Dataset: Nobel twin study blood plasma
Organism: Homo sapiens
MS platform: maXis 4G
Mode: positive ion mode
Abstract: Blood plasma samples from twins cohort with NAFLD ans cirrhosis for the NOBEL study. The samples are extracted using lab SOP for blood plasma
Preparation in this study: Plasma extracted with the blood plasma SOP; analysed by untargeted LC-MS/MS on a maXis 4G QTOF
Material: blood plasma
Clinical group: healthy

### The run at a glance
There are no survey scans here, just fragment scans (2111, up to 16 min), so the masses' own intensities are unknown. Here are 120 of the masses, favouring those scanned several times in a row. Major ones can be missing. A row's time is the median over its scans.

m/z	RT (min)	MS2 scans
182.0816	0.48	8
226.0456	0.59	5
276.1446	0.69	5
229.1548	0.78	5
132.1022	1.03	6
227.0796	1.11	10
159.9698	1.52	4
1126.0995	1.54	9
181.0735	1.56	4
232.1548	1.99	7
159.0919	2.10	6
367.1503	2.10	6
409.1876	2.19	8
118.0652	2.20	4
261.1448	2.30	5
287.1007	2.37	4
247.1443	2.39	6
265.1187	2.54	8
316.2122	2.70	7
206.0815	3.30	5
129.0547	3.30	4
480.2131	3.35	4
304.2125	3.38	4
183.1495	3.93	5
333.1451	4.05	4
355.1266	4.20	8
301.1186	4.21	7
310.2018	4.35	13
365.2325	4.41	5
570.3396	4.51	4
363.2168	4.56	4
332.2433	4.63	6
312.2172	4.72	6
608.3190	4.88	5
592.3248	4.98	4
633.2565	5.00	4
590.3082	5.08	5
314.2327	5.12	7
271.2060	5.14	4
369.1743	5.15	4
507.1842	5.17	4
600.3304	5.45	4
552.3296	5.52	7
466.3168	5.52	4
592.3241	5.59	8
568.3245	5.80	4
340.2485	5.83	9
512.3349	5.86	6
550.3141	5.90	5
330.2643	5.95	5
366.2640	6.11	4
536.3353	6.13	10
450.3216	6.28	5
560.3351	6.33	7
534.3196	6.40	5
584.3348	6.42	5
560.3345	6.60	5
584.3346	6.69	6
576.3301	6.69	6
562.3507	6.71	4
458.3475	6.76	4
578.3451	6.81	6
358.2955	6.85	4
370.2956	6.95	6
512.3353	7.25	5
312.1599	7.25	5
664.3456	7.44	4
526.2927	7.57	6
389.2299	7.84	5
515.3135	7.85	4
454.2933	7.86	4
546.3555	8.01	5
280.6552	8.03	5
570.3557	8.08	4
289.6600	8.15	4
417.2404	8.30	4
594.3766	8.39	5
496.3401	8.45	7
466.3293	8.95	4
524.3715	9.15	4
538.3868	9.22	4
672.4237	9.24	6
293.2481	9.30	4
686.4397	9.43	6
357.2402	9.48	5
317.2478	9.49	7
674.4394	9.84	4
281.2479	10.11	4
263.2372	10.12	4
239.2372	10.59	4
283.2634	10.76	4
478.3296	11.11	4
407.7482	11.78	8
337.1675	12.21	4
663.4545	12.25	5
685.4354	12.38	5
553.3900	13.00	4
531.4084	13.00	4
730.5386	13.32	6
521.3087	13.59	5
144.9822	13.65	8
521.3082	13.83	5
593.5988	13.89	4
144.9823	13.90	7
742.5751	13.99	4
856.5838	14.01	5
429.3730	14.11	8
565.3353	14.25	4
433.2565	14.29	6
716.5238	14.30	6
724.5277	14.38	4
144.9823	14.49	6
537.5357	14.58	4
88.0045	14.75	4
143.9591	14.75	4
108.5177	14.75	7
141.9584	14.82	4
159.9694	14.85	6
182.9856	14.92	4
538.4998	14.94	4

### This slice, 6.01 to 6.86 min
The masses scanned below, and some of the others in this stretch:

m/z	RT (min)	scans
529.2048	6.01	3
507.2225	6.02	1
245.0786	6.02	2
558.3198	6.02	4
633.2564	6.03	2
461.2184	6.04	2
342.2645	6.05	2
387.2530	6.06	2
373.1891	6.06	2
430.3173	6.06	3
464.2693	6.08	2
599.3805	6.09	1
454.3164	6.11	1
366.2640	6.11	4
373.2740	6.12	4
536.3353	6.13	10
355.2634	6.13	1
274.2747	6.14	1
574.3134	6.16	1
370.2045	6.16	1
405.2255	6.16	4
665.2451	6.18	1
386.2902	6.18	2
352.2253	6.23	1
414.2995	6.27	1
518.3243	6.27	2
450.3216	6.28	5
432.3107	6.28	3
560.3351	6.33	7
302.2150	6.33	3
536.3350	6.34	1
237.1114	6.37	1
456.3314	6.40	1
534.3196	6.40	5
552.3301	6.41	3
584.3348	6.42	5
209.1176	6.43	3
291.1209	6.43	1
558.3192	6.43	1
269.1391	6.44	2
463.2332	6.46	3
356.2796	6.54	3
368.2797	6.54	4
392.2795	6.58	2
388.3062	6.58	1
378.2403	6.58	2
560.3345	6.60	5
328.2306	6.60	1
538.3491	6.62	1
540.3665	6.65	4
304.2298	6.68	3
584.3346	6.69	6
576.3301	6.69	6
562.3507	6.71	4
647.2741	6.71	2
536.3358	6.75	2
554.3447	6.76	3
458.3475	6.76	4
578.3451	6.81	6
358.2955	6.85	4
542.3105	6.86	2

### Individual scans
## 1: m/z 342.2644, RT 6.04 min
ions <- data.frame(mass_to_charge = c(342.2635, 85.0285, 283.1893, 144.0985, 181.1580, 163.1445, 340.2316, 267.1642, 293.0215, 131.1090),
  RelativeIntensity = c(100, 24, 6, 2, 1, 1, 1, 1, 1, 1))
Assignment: The ion is C19H36NO4+. Class: Fatty Acyls.
Peak assignments:
  85.0285 = C4H5O2+
  181.1580 = C12H21O+
  283.1893 = C16H27O4+ loss of C3H9N
  342.2635 = precursor

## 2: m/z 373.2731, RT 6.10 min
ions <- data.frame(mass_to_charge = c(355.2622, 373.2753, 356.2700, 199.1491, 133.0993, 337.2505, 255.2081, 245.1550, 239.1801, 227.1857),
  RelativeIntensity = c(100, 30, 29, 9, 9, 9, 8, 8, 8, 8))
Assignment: The ion is C24H37O3+. Class: Steroids and steroid derivatives.
Peak assignments:
  239.1801 = C18H23+
  355.2622 = C24H35O2+ loss of H2O
  356.2700 = C24H36O2+•
  373.2753 = precursor

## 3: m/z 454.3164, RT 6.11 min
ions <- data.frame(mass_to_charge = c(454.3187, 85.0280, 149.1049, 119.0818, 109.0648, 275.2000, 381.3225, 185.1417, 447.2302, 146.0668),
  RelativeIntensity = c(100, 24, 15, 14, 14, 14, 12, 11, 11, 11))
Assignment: Tentative composition C25H44NO6+.

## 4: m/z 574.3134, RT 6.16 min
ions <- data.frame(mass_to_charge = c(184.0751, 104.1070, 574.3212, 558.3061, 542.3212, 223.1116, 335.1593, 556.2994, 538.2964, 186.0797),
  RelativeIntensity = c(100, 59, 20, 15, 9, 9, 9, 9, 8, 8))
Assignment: Tentative composition C28H49NO9P+.
Peak assignments:
  104.1070 = C5H14NO+
  223.1116 = C16H15O+
Ranked candidates for C28H50NO10P [M+H-H2O]+:
  2-(prostaglandin E2)-glycero-3-phosphocholine, CCCCCC(O)C=CC1C(O)CC(=O)C1CC=CCCCC(=O)OC(CO)COP(=O)([O-])OCC[N+](C)(C)C 0.13
  2-(prostaglandin H2)-glycero-3-phosphocholine, CCCCCC(O)C=CC1C2CC(OO2)C1CC=CCCCC(=O)OC(CO)COP(=O)([O-])OCC[N+](C)(C)C 0.13
  none of these 0.74

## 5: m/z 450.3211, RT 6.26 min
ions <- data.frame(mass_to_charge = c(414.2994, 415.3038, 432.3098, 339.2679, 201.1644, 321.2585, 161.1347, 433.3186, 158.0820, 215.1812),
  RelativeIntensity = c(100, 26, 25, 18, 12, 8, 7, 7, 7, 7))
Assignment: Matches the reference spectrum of Glycoursodeoxycholic acid. Formula C26H43NO5, ion [M+H]+, structure O=C(O)CNC(=O)CCC(C)C1CCC2C3C(O)CC4CC(O)CCC4(C)C3CCC12C. Class: Lipids and lipid-like molecules > Steroids and steroid derivatives.
Peak assignments:
  158.0820 = C7H12NO3+ (*C(C)CCC(=O)NCC(=O)O)
  201.1644 = C15H21+
  321.2585 = C24H33+
  339.2679 = C24H35O+
  414.2994 = C26H40NO3+ loss of 2 H2O
  432.3098 = C26H42NO4+ loss of H2O

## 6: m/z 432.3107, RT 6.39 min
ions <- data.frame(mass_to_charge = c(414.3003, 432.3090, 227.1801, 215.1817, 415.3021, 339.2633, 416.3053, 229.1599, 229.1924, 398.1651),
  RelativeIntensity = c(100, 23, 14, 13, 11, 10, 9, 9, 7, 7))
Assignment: Elutes with scan 5, and together they fit one molecule, C26H43NO5, as [M+H]+ there and [M+H-H2O]+ here. The ion is then C26H42NO4+.
Peak assignments:
  227.1801 = C17H23+
  414.3003 = C26H40NO3+ loss of H2O
  432.3090 = precursor

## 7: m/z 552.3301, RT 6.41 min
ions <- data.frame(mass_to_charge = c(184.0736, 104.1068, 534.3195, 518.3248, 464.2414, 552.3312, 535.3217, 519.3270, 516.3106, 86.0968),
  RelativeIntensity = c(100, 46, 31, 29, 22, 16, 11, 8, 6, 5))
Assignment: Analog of LPC 18:2; mass difference +31.9898, +O2. 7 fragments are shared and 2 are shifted. Likely C26H50NO9P, observed as [M+H]+. Likely change: two more oxygens. The formula is firmer than the structure.
Peak assignments:
  86.0968 = C5H12N+
  104.1068 = C5H14NO+
  534.3195 = C26H49NO8P+ loss of H2O
  552.3312 = precursor

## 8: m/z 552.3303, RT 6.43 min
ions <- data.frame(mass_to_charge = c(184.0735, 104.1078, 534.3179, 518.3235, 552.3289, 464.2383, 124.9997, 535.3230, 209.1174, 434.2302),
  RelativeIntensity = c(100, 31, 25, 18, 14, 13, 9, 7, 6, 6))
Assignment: Ion C26H51NO9P+, likely [M+H]+ of C26H50NO9P; structure open. Class: Glycerophospholipids.
Peak assignments:
  104.1078 = C5H14NO+
  124.9997 = C2H6O4P+
  209.1174 = C12H17O3+
  434.2302 = C20H37NO7P+
  534.3179 = C26H49NO8P+ loss of H2O
  552.3289 = precursor

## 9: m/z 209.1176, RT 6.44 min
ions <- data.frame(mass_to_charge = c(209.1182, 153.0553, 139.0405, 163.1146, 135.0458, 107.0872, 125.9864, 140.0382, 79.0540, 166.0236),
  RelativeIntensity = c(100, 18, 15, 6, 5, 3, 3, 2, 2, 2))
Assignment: The ion is C12H17O3+.

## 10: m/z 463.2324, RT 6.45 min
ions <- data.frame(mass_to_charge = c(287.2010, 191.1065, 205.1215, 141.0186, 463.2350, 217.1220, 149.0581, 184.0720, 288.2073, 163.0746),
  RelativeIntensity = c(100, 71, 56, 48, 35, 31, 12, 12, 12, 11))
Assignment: The ion is C25H35O8+.
Peak assignments:
  141.0186 = C6H5O4+
  163.0746 = C10H11O2+
  191.1065 = C12H15O2+
  205.1215 = C13H17O2+
  217.1220 = C14H17O2+
  287.2010 = C19H27O2+
  463.2350 = precursor

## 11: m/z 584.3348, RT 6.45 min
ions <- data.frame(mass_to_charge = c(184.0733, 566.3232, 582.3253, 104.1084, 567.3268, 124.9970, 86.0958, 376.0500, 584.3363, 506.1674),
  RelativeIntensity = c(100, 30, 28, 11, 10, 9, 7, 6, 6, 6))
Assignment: Ion C30H51NO8P+, likely [M+H]+ of C30H50NO8P; structure open. Class: Glycerophospholipids.
Peak assignments:
  86.0958 = C5H12N+
  566.3232 = C30H49NO7P+ loss of H2O
  584.3363 = precursor

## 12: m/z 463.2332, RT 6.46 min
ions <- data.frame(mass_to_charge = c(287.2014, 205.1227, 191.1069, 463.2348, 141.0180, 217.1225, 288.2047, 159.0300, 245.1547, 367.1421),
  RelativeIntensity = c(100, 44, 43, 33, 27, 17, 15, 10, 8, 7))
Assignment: The ion is C25H35O8+.
Peak assignments:
  141.0180 = C6H5O4+
  191.1069 = C12H15O2+
  205.1227 = C13H17O2+
  217.1225 = C14H17O2+
  287.2014 = C19H27O2+
  463.2348 = precursor

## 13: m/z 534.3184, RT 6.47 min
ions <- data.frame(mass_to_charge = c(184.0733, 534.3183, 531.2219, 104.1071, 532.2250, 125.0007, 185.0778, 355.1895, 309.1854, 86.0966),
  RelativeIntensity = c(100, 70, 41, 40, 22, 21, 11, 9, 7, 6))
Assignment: Elutes with scan 7, and the two masses fit one molecule, C26H50NO9P, as [M+H]+ there and [M+H-H2O]+ here. That would make the ion C26H49NO8P+.
Peak assignments:
  86.0966 = C5H12N+
  104.1071 = C5H14NO+
  125.0007 = C2H6O4P+
  534.3183 = precursor
Ranked candidates for C26H48NO8P [M+H]+:
  CCCc1oc(CCCCCCCCC(=O)OCC(O)COP(=O)([O-])OCC[N+](C)(C)C)c(C)c1C (in silico) 0.06
  CCCc1oc(CCCCCCCCC(=O)OC(CO)COP(=O)([O-])OCC[N+](C)(C)C)c(C)c1C (in silico) 0.04
  none of these 0.90

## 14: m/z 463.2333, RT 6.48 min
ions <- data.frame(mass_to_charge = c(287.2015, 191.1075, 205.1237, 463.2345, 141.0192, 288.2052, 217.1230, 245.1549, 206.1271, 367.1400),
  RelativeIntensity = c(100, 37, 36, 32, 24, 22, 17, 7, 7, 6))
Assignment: The ion is C25H35O8+.
Peak assignments:
  191.1075 = C12H15O2+
  217.1230 = C14H17O2+
  287.2015 = C19H27O2+
  367.1400 = C18H23O8+ loss of C7H12
  463.2345 = precursor

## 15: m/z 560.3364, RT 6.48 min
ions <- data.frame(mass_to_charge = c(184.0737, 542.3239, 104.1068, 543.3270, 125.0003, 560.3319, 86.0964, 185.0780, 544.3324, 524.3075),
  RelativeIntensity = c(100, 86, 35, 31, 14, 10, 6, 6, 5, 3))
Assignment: Probably LPC 20:4;O, C28H50NO8P, as [M+H]+.
Peak assignments:
  86.0964 = C5H12N+
  104.1068 = C5H14NO+
  125.0003 = C2H6O4P+
  542.3239 = C28H49NO7P+ loss of H2O
  560.3319 = precursor

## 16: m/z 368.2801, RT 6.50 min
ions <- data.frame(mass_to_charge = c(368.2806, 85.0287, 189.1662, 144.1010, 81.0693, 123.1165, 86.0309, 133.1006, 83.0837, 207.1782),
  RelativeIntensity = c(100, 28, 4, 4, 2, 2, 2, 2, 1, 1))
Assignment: acylcarnitine; CAR 14:2; C21H37NO4; [M+H]+.
Peak assignments:
  81.0693 = C6H9+
  85.0287 = C4H5O2+
  123.1165 = C9H15+
  133.1006 = C10H13+
  144.1010 = C7H14NO2+
  368.2806 = precursor

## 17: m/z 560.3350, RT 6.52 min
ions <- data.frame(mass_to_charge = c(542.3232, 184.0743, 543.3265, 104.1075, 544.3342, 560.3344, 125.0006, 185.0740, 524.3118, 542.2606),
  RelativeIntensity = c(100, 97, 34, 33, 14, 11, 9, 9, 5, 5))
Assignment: The ion is C28H51NO8P+. A better scan would help confirm this.

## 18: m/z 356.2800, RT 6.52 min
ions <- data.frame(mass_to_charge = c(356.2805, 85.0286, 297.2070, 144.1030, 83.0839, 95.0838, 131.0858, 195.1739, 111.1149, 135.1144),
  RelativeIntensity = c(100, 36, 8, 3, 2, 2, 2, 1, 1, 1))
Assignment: [M+H]+ of CAR 13:1, C20H37NO4 (rule-based lipid annotation).
Peak assignments:
  85.0286 = C4H5O2+
  131.0858 = C10H11+
  297.2070 = C17H29O4+ loss of C3H9N
  356.2805 = precursor

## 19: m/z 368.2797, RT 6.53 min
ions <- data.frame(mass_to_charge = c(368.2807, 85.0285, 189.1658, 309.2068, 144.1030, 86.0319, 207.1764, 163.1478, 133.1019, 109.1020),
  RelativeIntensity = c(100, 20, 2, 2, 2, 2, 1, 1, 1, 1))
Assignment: Lipid: CAR 14:2 (C21H37NO4, [M+H]+). The chain is known only by its carbons and double bonds.
Peak assignments:
  85.0285 = C4H5O2+
  109.1020 = C8H13+
  133.1019 = C10H13+
  163.1478 = C12H19+
  309.2068 = C18H29O4+ loss of C3H9N
  368.2807 = precursor

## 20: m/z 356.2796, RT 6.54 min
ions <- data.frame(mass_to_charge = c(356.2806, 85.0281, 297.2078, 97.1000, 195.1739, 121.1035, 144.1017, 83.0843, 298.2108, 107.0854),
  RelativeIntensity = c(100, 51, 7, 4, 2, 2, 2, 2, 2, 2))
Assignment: CAR 13:1, C20H37NO4, [M+H]+; acylcarnitine by its class-specific fragments.
Peak assignments:
  85.0281 = C4H5O2+
  144.1017 = C7H14NO2+
  195.1739 = C13H23O+
  356.2806 = precursor

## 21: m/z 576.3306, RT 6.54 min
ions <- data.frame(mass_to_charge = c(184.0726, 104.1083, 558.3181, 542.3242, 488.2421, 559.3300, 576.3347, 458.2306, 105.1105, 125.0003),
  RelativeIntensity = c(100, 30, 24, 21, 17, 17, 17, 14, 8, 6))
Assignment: Ion C28H51NO9P+, likely [M+H]+ of C28H50NO9P; structure open.
Peak assignments:
  125.0003 = C2H6O4P+
  458.2306 = C22H37NO7P+
  488.2421 = C23H39NO8P+ loss of C5H12O
  558.3181 = C28H49NO8P+ loss of H2O
  576.3347 = precursor

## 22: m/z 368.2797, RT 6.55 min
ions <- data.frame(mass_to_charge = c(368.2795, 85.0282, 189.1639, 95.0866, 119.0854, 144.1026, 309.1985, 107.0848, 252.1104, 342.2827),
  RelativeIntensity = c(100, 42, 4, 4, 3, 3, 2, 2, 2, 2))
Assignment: The ion is C21H38NO4+. Class: Fatty Acyls.
Peak assignments:
  85.0282 = C4H5O2+
  107.0848 = C8H11+
  119.0854 = C9H11+
  144.1026 = C7H14NO2+
  189.1639 = C14H21+
  368.2795 = precursor

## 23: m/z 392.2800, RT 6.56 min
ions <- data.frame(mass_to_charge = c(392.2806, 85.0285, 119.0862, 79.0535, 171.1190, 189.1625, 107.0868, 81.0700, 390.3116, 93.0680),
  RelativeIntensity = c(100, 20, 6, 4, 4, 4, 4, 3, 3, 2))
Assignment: The ion is C23H38NO4+.
Peak assignments:
  79.0535 = C6H7+
  81.0700 = C6H9+
  85.0285 = C4H5O2+
  119.0862 = C9H11+
  392.2806 = precursor

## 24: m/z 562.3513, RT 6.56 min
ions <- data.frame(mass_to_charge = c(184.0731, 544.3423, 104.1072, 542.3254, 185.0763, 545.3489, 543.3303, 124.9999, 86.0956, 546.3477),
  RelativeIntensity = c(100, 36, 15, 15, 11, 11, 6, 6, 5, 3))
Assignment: Probably PC 20:2, C28H52NO8P, as [M+H]+.
Peak assignments:
  86.0956 = C5H12N+
  104.1072 = C5H14NO+
  124.9999 = C2H6O4P+
  545.3489 = C28H52NO7P+•

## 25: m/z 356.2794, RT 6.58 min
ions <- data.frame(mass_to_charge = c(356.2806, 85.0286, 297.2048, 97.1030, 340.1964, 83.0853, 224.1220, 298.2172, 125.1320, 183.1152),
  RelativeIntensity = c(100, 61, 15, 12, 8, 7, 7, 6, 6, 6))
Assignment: [M+H]+ of CAR 13:1, C20H37NO4 (rule-based lipid annotation).
Peak assignments:
  83.0853 = C6H11+
  85.0286 = C4H5O2+
  125.1320 = C9H17+
  297.2048 = C17H29O4+ loss of C3H9N
  356.2806 = precursor

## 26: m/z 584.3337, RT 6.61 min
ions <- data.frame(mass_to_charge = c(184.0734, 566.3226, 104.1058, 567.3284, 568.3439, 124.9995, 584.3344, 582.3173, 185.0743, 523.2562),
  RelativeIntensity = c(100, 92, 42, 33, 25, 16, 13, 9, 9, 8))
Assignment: Comes out with scan 24, and together they fit one molecule, C28H52NO8P, as [M+H]+ there and [M+Na]+ here. Without that clue: Tentatively the lipid PC 22:5 (C30H50NO8P, [M+H]+). A better scan would help confirm this.
Peak assignments:
  124.9995 = C2H6O4P+
  566.3226 = C30H49NO7P+ loss of H2O
  584.3344 = precursor

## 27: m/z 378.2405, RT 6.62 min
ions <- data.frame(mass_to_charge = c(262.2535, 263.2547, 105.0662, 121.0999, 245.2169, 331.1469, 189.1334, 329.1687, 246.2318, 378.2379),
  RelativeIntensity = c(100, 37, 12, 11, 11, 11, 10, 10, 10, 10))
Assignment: Tentative composition C18H37NO5P+. Much of the strong signal is not assigned to this ion.

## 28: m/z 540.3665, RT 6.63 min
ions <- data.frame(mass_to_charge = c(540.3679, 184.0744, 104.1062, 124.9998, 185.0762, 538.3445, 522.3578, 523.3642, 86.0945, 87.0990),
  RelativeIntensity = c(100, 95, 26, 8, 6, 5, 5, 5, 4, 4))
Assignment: The ion is C26H55NO8P+. A better scan would help confirm this.

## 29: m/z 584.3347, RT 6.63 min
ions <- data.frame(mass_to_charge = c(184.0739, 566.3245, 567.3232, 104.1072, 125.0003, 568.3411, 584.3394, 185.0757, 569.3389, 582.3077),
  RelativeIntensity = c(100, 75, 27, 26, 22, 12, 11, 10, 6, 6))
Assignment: Elutes with scan 24, and together they fit one molecule, C28H52NO8P, as [M+H]+ there and [M+Na]+ here. Going by this scan only: Ion C30H51NO8P+, likely [M+H]+ of C30H50NO8P; structure open. Class: Glycerophospholipids.
Peak assignments:
  104.1072 = C5H14NO+
  125.0003 = C2H6O4P+
  566.3245 = C30H49NO7P+ loss of H2O
  584.3394 = precursor

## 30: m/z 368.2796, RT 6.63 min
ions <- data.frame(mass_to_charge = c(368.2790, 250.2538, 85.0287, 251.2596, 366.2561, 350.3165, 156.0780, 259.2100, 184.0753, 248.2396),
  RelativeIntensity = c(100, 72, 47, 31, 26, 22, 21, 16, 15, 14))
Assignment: Tentative composition C21H38NO4+.

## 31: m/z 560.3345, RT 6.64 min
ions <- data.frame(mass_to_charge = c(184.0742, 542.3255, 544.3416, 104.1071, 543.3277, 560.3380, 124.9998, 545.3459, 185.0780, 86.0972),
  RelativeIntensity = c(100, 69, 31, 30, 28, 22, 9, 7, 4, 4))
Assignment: The ion is C28H51NO8P+.

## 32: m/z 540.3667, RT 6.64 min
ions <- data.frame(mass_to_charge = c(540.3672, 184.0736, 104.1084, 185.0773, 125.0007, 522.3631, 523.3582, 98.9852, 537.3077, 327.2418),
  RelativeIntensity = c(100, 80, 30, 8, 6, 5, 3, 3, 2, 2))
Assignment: The ion is C26H55NO8P+. A better scan would help confirm this.
Peak assignments:
  125.0007 = C2H6O4P+
  540.3672 = precursor

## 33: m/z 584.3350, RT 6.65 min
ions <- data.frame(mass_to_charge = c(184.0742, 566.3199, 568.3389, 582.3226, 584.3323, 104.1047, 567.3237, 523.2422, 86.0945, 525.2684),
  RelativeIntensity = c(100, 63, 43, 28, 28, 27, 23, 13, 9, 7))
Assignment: Comes out with scan 24, and the two masses fit one molecule, C28H52NO8P, as [M+H]+ there and [M+Na]+ here. Going by this scan only: The ion is C30H51NO8P+. A better scan would help confirm this.

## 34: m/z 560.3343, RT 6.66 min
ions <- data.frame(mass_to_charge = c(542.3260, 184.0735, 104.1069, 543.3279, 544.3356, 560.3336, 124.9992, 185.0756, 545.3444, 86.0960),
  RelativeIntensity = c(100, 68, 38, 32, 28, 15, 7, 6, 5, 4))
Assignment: Probably LPC 20:4;O, C28H50NO8P, as [M+H]+.
Peak assignments:
  86.0960 = C5H12N+
  104.1069 = C5H14NO+
  124.9992 = C2H6O4P+
  542.3260 = C28H49NO7P+ loss of H2O
  560.3336 = precursor

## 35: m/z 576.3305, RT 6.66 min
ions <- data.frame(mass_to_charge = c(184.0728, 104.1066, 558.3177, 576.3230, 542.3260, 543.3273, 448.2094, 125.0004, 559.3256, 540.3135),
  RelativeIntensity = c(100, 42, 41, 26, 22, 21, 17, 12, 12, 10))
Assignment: Ion C28H51NO9P+, likely [M+H]+ of C28H50NO9P; structure open.
Peak assignments:
  104.1066 = C5H14NO+
  125.0004 = C2H6O4P+
  448.2094 = C20H35NO8P+
  558.3177 = C28H49NO8P+ loss of H2O
  559.3256 = C28H50NO8P+•
  576.3230 = precursor

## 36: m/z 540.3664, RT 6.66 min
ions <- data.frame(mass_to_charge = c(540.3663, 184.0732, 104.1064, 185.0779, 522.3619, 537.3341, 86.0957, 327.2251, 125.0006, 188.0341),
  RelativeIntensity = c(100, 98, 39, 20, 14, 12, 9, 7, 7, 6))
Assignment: Tentative composition C26H55NO8P+. Class: Glycerophospholipids.
Peak assignments:
  86.0957 = C5H12N+
  104.1064 = C5H14NO+
  125.0006 = C2H6O4P+
  540.3663 = precursor

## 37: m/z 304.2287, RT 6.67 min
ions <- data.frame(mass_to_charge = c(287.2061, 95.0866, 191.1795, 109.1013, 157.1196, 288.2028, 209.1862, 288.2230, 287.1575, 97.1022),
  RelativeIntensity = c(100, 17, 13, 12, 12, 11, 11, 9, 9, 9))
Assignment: Small ions: 109.1013 C8H13+.

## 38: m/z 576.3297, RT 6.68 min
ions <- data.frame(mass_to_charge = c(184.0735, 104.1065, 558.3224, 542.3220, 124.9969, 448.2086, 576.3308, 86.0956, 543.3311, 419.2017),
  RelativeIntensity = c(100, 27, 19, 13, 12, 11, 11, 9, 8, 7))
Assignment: Ion C28H51NO9P+, likely [M+H]+ of C28H50NO9P; structure open.
Peak assignments:
  86.0956 = C5H12N+
  104.1065 = C5H14NO+
  448.2086 = C20H35NO8P+
  576.3308 = precursor

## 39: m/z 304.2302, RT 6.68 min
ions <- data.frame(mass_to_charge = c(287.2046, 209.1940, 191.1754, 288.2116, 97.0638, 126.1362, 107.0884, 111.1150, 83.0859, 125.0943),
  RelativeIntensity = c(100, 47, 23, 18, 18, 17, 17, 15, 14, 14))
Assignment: Tentative composition C16H34NO2S+. A better scan would help confirm this.
Peak assignments:
  83.0859 = C6H11+
  97.0638 = C6H9O+
  287.2046 = C16H31O2S+ loss of NH3

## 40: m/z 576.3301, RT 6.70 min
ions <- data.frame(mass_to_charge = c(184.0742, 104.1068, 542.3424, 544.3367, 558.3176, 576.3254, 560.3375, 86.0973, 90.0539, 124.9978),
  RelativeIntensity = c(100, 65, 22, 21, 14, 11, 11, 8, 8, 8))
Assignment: Ion C28H51NO9P+, likely [M+H]+ of C28H50NO9P; structure open.
Peak assignments:
  86.0973 = C5H12N+
  90.0539 = C3H8NO2+
  104.1068 = C5H14NO+
  558.3176 = C28H49NO8P+ loss of H2O
  576.3254 = precursor

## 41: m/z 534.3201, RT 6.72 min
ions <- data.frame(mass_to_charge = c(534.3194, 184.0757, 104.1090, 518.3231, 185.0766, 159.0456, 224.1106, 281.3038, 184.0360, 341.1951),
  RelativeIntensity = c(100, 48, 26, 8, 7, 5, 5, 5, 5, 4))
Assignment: This mass peaks at the same time as that of scan 7, and together they fit one molecule, C26H50NO9P, as [M+H]+ there and [M+H-H2O]+ here. Without that clue: Tentatively the lipid PC 18:2 (C26H48NO8P, [M+H]+).

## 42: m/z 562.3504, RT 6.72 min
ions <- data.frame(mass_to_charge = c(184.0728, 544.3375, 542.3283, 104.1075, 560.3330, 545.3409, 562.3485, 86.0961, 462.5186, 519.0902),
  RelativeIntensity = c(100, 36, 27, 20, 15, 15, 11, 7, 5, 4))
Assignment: Tentative composition C26H54NNaO8P+. This ion alone may not settle the call.
Peak assignments:
  86.0961 = C5H12N+
  104.1075 = C5H14NO+
  544.3375 = C26H52NNaO7P+ loss of H2O
  562.3485 = precursor

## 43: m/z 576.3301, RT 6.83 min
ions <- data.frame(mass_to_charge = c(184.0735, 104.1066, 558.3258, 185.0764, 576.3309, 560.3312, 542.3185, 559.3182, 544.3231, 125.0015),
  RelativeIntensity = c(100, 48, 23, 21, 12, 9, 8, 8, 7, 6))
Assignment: Ion C28H51NO9P+, likely [M+H]+ of C28H50NO9P; structure open.
Peak assignments:
  104.1066 = C5H14NO+
  576.3309 = precursor

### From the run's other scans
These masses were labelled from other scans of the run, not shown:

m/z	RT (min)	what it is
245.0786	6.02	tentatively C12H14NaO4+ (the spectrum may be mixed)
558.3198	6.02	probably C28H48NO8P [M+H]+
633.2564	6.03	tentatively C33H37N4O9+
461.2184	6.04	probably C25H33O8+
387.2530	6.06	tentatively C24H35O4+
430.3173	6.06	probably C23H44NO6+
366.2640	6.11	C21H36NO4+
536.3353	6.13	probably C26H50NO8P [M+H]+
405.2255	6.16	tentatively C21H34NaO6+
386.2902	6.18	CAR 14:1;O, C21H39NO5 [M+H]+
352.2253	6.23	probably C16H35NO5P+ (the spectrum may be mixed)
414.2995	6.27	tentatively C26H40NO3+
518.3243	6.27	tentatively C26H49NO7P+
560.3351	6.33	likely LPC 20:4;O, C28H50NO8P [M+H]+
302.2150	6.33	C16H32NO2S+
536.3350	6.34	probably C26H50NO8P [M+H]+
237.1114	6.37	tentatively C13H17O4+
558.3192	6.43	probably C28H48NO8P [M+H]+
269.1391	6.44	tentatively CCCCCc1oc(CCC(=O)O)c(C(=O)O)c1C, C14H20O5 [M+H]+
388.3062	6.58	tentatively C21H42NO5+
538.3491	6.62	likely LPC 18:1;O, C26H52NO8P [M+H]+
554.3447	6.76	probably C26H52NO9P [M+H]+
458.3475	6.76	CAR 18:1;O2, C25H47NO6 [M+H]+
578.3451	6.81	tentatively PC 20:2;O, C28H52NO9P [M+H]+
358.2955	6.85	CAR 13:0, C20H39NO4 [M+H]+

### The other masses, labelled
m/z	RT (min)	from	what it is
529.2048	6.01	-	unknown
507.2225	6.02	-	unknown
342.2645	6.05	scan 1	C19H36NO4+
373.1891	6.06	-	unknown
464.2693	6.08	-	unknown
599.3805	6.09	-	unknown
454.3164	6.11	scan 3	tentatively C25H44NO6+
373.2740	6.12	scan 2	C24H37O3+
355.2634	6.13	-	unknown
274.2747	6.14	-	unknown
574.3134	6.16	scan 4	tentatively C28H49NO9P+
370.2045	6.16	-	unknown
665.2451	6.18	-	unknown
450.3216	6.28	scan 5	putatively Glycoursodeoxycholic acid, C26H43NO5 [M+H]+
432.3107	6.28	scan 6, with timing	probably [M+H-H2O]+ of the molecule that gives 450.3216 (putatively Glycoursodeoxycholic acid)
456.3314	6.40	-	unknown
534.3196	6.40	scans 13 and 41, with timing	tentatively PC 18:2, C26H48NO8P [M+H]+, though it may just be [M+H-H2O]+ of the molecule that gives 552.3301 (C26H50NO9P)
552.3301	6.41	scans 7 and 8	probably C26H50NO9P [M+H]+
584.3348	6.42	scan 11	probably C30H50NO8P [M+H]+
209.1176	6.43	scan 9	probably C12H17O3+
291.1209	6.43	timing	probably [M+Na]+ of the molecule that gives 269.1391 (tentatively CCCCCc1oc(CCC(=O)O)c(C(=O)O)c1C)
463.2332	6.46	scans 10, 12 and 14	C25H35O8+
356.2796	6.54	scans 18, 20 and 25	CAR 13:1, C20H37NO4 [M+H]+
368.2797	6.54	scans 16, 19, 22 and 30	CAR 14:2, C21H37NO4 [M+H]+
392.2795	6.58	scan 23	C23H38NO4+
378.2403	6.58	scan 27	tentatively C18H37NO5P+ (the spectrum may be mixed)
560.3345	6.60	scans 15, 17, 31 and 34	likely LPC 20:4;O, C28H50NO8P [M+H]+
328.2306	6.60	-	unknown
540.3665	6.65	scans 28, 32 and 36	probably C26H55NO8P+
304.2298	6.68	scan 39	tentatively C16H34NO2S+
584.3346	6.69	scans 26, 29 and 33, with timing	tentatively PC 22:5, C30H50NO8P [M+H]+, though it may just be [M+Na]+ of the molecule that gives 562.3507 (likely PC 20:2)
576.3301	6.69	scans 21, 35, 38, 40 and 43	probably C28H50NO9P [M+H]+
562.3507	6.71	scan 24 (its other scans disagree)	likely PC 20:2, C28H52NO8P [M+H]+
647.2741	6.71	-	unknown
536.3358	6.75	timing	probably [M+H-H2O]+ of the molecule that gives 554.3447 (C26H52NO9P)
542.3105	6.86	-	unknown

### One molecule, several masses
- At 6.28 min, 2 masses probably come from one molecule, putatively Glycoursodeoxycholic acid (C26H43NO5): 450.3216 [M+H]+ and 432.3107 [M+H-H2O]+.
- At 6.44 min, 2 masses probably come from one molecule, tentatively CCCCCc1oc(CCC(=O)O)c(C(=O)O)c1C (C14H20O5): 269.1391 [M+H]+ and 291.1209 [M+Na]+.
- At 6.76 min, 2 masses probably come from one molecule, C26H52NO9P: 554.3447 [M+H]+ and 536.3358 [M+H-H2O]+.